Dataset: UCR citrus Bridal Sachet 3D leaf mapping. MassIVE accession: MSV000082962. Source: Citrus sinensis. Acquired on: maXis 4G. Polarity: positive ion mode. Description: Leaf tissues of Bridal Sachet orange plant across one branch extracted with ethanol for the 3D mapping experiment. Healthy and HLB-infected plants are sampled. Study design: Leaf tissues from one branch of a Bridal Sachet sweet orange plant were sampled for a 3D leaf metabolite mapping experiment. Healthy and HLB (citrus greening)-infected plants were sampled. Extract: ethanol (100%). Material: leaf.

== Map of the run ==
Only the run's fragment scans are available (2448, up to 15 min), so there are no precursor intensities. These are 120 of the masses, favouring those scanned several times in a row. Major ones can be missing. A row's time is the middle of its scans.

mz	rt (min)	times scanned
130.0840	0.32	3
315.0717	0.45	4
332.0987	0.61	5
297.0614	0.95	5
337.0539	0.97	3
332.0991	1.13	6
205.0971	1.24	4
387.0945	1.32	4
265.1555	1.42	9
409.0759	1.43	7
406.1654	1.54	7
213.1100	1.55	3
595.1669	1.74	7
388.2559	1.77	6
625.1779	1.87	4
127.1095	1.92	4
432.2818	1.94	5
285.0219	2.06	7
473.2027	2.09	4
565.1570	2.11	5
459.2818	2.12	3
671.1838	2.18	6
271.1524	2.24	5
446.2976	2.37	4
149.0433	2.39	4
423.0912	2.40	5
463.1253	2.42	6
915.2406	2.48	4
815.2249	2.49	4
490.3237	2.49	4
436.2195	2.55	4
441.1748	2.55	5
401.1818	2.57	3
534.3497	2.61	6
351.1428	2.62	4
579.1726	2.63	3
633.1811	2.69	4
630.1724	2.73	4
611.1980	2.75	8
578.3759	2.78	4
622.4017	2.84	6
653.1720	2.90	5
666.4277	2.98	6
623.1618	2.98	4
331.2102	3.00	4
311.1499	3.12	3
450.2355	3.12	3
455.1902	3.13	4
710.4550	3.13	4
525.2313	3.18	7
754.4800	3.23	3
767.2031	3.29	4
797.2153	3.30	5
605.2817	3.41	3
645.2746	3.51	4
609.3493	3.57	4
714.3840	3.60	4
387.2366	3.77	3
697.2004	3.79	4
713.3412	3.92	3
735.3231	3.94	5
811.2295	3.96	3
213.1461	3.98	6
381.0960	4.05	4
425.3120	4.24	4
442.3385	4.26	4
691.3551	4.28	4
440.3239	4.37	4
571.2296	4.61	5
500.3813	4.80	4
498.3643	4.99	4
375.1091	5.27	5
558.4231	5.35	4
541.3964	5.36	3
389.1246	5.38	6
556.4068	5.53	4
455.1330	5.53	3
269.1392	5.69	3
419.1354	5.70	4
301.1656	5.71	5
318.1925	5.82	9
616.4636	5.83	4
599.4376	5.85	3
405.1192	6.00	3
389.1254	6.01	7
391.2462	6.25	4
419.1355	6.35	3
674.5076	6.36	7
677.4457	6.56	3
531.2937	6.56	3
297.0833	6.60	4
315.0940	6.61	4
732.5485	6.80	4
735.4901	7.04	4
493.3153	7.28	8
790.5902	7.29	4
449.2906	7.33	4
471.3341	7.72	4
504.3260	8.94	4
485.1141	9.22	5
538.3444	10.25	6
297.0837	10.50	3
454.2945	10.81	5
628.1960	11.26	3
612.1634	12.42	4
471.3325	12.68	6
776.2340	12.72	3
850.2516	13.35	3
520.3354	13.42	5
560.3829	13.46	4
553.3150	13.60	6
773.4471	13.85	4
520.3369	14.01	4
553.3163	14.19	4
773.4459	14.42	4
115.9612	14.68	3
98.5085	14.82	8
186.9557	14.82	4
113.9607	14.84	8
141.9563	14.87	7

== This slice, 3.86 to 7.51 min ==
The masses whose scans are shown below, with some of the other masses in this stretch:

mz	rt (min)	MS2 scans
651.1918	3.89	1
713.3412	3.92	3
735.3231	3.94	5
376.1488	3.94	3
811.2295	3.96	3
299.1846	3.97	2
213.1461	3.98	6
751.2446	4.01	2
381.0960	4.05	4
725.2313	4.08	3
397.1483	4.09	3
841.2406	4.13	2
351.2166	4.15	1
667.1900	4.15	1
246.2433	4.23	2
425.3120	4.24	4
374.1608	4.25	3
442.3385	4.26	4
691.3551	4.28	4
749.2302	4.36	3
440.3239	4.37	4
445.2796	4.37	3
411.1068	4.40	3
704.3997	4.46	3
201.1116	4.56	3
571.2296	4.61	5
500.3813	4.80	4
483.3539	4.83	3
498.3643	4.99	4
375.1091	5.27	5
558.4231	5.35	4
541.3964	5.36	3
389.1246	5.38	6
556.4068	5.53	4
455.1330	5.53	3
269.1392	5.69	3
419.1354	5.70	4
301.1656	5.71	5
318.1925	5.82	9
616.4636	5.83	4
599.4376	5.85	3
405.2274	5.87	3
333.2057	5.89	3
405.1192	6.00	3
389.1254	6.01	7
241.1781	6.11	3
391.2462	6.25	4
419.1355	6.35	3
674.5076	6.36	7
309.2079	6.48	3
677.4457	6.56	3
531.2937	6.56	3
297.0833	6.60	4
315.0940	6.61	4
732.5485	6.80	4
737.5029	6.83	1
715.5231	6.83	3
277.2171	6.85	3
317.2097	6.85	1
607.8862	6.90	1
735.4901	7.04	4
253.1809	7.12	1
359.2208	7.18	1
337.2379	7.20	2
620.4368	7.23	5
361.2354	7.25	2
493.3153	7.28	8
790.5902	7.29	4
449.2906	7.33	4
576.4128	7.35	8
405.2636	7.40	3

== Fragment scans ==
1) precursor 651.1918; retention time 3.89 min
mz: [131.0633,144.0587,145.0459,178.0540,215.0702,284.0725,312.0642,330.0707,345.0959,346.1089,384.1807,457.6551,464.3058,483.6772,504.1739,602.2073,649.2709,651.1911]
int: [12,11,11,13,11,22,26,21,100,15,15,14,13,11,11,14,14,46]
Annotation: Fragments: 345.0959 C18H17O7+, 215.0702 C13H11O3+. Best ion formula, uncertain: C30H35O16+.

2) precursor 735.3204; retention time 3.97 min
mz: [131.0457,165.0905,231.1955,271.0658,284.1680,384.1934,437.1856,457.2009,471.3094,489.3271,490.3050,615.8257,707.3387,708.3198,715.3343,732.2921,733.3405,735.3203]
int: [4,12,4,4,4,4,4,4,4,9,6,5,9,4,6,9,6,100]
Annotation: Tentatively Citrusin II, CC1NC(=O)C2CCCN2C(=O)CNC(=O)CNC(=O)C(Cc2c[nH]c3ccccc23)NC(=O)C(Cc2ccccc2)NC(=O)C2CCCN2C1=O or a related isomer (C37H44N8O7, [M+Na]+). This scan alone may not settle the call.

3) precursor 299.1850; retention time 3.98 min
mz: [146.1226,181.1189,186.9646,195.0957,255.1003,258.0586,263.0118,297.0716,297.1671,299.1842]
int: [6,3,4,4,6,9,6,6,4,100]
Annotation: Best ion formula, uncertain: C16H27O5+. This scan alone may not settle the call.

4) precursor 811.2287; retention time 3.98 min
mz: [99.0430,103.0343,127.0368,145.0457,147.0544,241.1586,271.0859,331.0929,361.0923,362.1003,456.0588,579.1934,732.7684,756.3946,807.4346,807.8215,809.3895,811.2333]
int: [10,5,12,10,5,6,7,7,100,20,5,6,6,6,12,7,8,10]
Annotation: Best ion formula, uncertain: C36H43O21+.

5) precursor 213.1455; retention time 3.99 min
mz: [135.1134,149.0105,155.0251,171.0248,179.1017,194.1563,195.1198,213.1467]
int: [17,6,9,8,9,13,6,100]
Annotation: Best ion formula, uncertain: C10H22NaO3+. This ion alone may not settle the call.

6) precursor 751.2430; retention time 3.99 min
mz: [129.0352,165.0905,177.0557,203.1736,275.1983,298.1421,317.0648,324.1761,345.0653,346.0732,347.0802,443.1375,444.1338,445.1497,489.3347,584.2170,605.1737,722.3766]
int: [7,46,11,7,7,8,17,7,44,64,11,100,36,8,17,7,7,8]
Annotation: Best ion formula, uncertain: C33H44NaO18+. This scan alone may not settle the call.

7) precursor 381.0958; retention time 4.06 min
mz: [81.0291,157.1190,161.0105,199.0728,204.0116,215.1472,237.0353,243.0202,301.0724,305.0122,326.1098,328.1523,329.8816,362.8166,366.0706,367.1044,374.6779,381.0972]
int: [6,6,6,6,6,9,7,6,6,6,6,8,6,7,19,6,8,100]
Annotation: Best ion formula, uncertain: C19H18NaO7+. This scan alone may not settle the call.

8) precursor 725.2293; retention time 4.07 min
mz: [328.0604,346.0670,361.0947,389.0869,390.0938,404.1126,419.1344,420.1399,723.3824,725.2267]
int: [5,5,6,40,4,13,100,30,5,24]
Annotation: Fragment formulas: 389.0869 C19H17O9+, 361.0947 C11H21O13+. Tentatively Natsudaidain 3-(4-O-3-hydroxy-3-methylglutaroylglucoside), COc1ccc(-c2oc3c(OC)c(OC)c(OC)c(OC)c3c(=O)c2OC2OC(CO)C(OC(=O)CC(C)(O)CC(=O)O)C(O)C2O)cc1OC or a related isomer (C33H40O18, [M+H]+). Likely class: Flavonoids.
Candidates for C33H40O18 [M+H]+, with the chance of each: Natsudaidain 3-(4-O-3-hydroxy-3-methylglutaroylglucoside), COc1ccc(-c2oc3c(OC)c(OC)c(OC)c(OC)c3c(=O)c2OC2OC(CO)C(OC(=O)CC(C)(O)CC(=O)O)C(O)C2O)cc1OC: 0.43 | COc1ccc(-c2oc3c(OC)c(OC)c(OC)c(OC)c3c(=O)c2OC2OC(COC(=O)CC(C)(O)CC(=O)O)C(O)C(O)C2O)cc1OC: 0.36 | other: 0.21

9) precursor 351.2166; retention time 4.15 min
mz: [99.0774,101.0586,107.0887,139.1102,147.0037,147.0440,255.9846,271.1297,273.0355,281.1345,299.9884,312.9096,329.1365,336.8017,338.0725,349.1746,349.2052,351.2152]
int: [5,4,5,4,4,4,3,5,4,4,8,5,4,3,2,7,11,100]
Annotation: Best ion formula, uncertain: C20H31O5+. This scan alone may not settle the call.

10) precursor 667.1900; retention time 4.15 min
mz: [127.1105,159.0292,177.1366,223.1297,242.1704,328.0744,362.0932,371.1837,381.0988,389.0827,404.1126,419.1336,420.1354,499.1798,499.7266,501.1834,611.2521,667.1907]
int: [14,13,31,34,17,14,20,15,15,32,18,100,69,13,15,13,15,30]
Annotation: Best ion formula, uncertain: C30H35O17+. This scan alone may not settle the call.

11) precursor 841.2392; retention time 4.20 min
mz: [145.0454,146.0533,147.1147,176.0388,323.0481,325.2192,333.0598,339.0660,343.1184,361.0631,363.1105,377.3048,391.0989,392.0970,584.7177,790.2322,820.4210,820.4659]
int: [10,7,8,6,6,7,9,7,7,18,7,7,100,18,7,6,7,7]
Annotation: Best ion formula, uncertain: C37H45O22+. This scan alone may not settle the call.

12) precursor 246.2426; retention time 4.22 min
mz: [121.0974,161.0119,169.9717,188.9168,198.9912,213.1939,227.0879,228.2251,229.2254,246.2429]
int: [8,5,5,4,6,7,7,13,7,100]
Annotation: Best ion formula, uncertain: C14H32NO2+. This scan alone may not settle the call.

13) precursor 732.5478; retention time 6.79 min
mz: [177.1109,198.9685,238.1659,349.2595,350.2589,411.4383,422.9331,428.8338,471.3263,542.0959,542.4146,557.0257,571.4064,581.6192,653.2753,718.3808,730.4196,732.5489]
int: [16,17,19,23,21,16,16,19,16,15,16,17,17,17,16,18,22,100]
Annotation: Best ion formula, uncertain: C36H78NO13+. This ion alone may not settle the call. Much of the strong signal is not assigned to this ion.

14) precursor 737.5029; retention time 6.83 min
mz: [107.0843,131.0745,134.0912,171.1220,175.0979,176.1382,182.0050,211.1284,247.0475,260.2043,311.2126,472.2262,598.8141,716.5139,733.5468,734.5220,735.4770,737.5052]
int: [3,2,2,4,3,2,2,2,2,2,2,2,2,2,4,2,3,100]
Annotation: Best ion formula, uncertain: C36H74NaO13+. This ion alone may not settle the call.

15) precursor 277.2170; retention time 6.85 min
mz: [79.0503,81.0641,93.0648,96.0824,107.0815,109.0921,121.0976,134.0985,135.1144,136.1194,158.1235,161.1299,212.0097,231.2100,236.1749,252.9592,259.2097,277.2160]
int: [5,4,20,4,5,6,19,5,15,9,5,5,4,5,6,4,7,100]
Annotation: Precursor loses CH2O2 to 231.2100. Composition C18H29O2+; not identified further.

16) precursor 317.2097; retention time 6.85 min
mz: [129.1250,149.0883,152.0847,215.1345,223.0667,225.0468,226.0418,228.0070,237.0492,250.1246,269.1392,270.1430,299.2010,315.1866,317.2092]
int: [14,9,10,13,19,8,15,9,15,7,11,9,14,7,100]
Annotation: Best ion formula, uncertain: C20H29O3+. This scan alone may not settle the call.

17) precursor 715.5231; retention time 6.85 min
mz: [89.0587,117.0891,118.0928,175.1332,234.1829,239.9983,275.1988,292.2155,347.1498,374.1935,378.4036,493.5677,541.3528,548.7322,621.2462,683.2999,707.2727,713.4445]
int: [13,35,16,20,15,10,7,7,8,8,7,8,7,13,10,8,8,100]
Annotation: Best ion formula, uncertain: C36H75O13+. This scan alone may not settle the call.

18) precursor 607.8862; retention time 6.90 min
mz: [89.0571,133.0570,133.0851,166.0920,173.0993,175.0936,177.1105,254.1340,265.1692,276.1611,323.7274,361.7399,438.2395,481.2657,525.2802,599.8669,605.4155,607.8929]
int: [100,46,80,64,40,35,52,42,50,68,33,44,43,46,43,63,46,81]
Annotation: Formula: undetermined. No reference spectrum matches.

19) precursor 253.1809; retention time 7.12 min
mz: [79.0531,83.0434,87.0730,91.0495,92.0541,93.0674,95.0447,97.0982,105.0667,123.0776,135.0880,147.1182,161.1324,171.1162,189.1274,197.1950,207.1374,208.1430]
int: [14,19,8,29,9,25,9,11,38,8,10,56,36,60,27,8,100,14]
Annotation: Precursor loses C2H6O to 207.1374. Fragments: 207.1374 C13H19O2+, 171.1162 C13H15+. C15H25O3+; most likely C15H24O3 as [M+H]+. No structure assigned.

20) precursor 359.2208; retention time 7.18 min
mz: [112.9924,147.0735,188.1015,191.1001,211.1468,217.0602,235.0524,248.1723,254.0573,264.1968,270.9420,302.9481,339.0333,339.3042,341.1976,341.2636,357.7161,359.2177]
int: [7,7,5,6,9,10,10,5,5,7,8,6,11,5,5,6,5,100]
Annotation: Best ion formula, uncertain: C20H32NaO4+. This scan alone may not settle the call.

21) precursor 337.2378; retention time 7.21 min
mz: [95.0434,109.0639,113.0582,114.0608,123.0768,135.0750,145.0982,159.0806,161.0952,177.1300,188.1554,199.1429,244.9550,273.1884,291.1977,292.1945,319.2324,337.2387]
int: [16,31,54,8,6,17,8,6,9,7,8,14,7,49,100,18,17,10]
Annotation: Composition C20H33O4+; not identified further. This scan alone may not settle the call.

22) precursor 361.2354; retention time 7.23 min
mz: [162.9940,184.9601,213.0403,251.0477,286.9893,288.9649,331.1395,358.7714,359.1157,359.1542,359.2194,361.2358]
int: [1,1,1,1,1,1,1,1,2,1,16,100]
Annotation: Best ion formula, uncertain: C20H34NaO4+. This scan alone may not settle the call.

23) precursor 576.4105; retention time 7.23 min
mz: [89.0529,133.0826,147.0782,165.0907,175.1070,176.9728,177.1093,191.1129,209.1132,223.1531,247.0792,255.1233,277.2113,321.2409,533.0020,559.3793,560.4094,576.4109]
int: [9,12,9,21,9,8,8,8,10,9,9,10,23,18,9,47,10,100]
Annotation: Precursor loses NH3 to 559.3793. Composition C30H58NO9+; not identified further. This scan alone may not settle the call.

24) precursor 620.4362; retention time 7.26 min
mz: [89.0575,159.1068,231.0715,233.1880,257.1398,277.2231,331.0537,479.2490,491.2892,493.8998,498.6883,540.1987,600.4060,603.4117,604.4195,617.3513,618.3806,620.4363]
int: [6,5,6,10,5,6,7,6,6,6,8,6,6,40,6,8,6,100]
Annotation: Precursor loses NH3 to 603.4117. Best ion formula, uncertain: C32H62NO10+. This scan alone may not settle the call.

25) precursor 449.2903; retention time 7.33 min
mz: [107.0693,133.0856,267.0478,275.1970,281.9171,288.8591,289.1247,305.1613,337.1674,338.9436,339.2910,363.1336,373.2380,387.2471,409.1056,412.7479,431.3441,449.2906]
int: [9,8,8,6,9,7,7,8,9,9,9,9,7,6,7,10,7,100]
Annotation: Best ion formula, uncertain: C24H42NaO6+. This ion alone may not settle the call.

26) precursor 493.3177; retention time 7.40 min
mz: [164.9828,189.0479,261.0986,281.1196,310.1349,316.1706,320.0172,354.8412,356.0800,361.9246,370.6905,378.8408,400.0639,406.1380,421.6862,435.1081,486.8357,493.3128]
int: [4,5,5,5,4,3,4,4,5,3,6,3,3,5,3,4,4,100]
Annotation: Best ion formula, uncertain: C26H46NaO7+. This ion alone may not settle the call.

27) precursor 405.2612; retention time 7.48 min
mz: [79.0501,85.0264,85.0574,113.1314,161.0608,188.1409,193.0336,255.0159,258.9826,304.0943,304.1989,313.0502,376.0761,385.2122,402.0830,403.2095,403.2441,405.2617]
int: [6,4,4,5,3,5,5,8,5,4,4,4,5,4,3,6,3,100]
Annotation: Composition C22H38NaO5+; not identified further. This ion alone may not settle the call.

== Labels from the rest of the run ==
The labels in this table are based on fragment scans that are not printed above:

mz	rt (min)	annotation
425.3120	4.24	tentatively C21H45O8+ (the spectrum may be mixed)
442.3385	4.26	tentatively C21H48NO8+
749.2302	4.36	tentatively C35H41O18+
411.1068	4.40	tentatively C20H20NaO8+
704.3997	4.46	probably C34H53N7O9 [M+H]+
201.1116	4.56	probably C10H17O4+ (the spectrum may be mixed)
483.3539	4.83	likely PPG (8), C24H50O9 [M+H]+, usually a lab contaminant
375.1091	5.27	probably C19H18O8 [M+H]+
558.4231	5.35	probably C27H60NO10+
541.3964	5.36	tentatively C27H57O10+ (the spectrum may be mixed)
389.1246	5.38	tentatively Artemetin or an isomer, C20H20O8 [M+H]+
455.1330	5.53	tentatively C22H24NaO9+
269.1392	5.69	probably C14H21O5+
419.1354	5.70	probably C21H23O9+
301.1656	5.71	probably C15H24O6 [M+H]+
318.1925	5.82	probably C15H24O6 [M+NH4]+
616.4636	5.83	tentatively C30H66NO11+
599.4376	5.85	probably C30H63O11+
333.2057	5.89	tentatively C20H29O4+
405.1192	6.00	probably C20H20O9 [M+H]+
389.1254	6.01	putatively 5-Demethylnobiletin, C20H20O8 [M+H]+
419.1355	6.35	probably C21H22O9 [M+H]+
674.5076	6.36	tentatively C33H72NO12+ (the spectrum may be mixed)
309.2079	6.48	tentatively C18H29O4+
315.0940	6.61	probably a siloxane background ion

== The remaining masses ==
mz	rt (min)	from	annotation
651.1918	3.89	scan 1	tentatively C30H35O16+
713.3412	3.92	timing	probably [M+H]+ of the molecule that gives 735.3231 (tentatively Citrusin II or an isomer)
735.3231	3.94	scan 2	tentatively Citrusin II or an isomer, C37H44N8O7 [M+Na]+
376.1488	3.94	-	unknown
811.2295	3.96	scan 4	tentatively C36H43O21+
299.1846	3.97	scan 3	tentatively C16H27O5+
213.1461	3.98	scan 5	tentatively C10H22NaO3+
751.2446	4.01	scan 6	tentatively C33H44NaO18+
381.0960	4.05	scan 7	tentatively C19H18NaO7+
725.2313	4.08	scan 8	tentatively Natsudaidain 3-(4-O-3-hydroxy-3-methylglutaroylglucoside) or an isomer, C33H40O18 [M+H]+
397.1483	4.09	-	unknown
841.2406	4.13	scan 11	tentatively C37H45O22+
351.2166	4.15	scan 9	tentatively C20H31O5+
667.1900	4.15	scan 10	tentatively C30H35O17+
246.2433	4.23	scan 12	tentatively C14H32NO2+
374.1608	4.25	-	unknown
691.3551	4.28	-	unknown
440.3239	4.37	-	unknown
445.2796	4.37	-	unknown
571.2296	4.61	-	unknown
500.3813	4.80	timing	probably [M+NH4]+ of the molecule that gives 483.3539 (likely PPG (8)), usually a lab contaminant
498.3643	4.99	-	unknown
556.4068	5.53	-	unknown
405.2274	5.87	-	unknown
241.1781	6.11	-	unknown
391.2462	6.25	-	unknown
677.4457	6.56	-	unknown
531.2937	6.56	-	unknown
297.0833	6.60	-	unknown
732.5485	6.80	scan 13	tentatively C36H78NO13+ (the spectrum may be mixed)
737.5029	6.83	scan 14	tentatively C36H74NaO13+
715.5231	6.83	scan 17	tentatively C36H75O13+
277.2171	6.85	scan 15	probably C18H29O2+
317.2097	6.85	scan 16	tentatively C20H29O3+
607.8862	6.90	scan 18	unknown
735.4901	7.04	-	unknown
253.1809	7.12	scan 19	probably C15H24O3 [M+H]+
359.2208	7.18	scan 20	tentatively C20H32NaO4+
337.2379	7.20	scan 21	probably C20H33O4+
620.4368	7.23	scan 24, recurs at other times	tentatively C32H62NO10+ (perhaps background, or a peak's tail)
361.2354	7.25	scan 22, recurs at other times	tentatively C20H34NaO4+ (perhaps background, or a peak's tail)
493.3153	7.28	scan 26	tentatively C26H46NaO7+
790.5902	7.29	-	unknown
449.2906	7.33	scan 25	tentatively C24H42NaO6+
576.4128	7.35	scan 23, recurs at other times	probably C30H58NO9+ (perhaps background, or a peak's tail)
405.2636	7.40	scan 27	probably C22H38NaO5+

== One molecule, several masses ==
- At 3.94 min, 2 masses probably come from one molecule, tentatively Citrusin II or an isomer (C37H44N8O7): 735.3231 [M+Na]+ and 713.3412 [M+H]+.
- At 4.83 min, 2 masses probably come from one molecule, likely PPG (8) (C24H50O9), usually a lab contaminant: 483.3539 [M+H]+ and 500.3813 [M+NH4]+.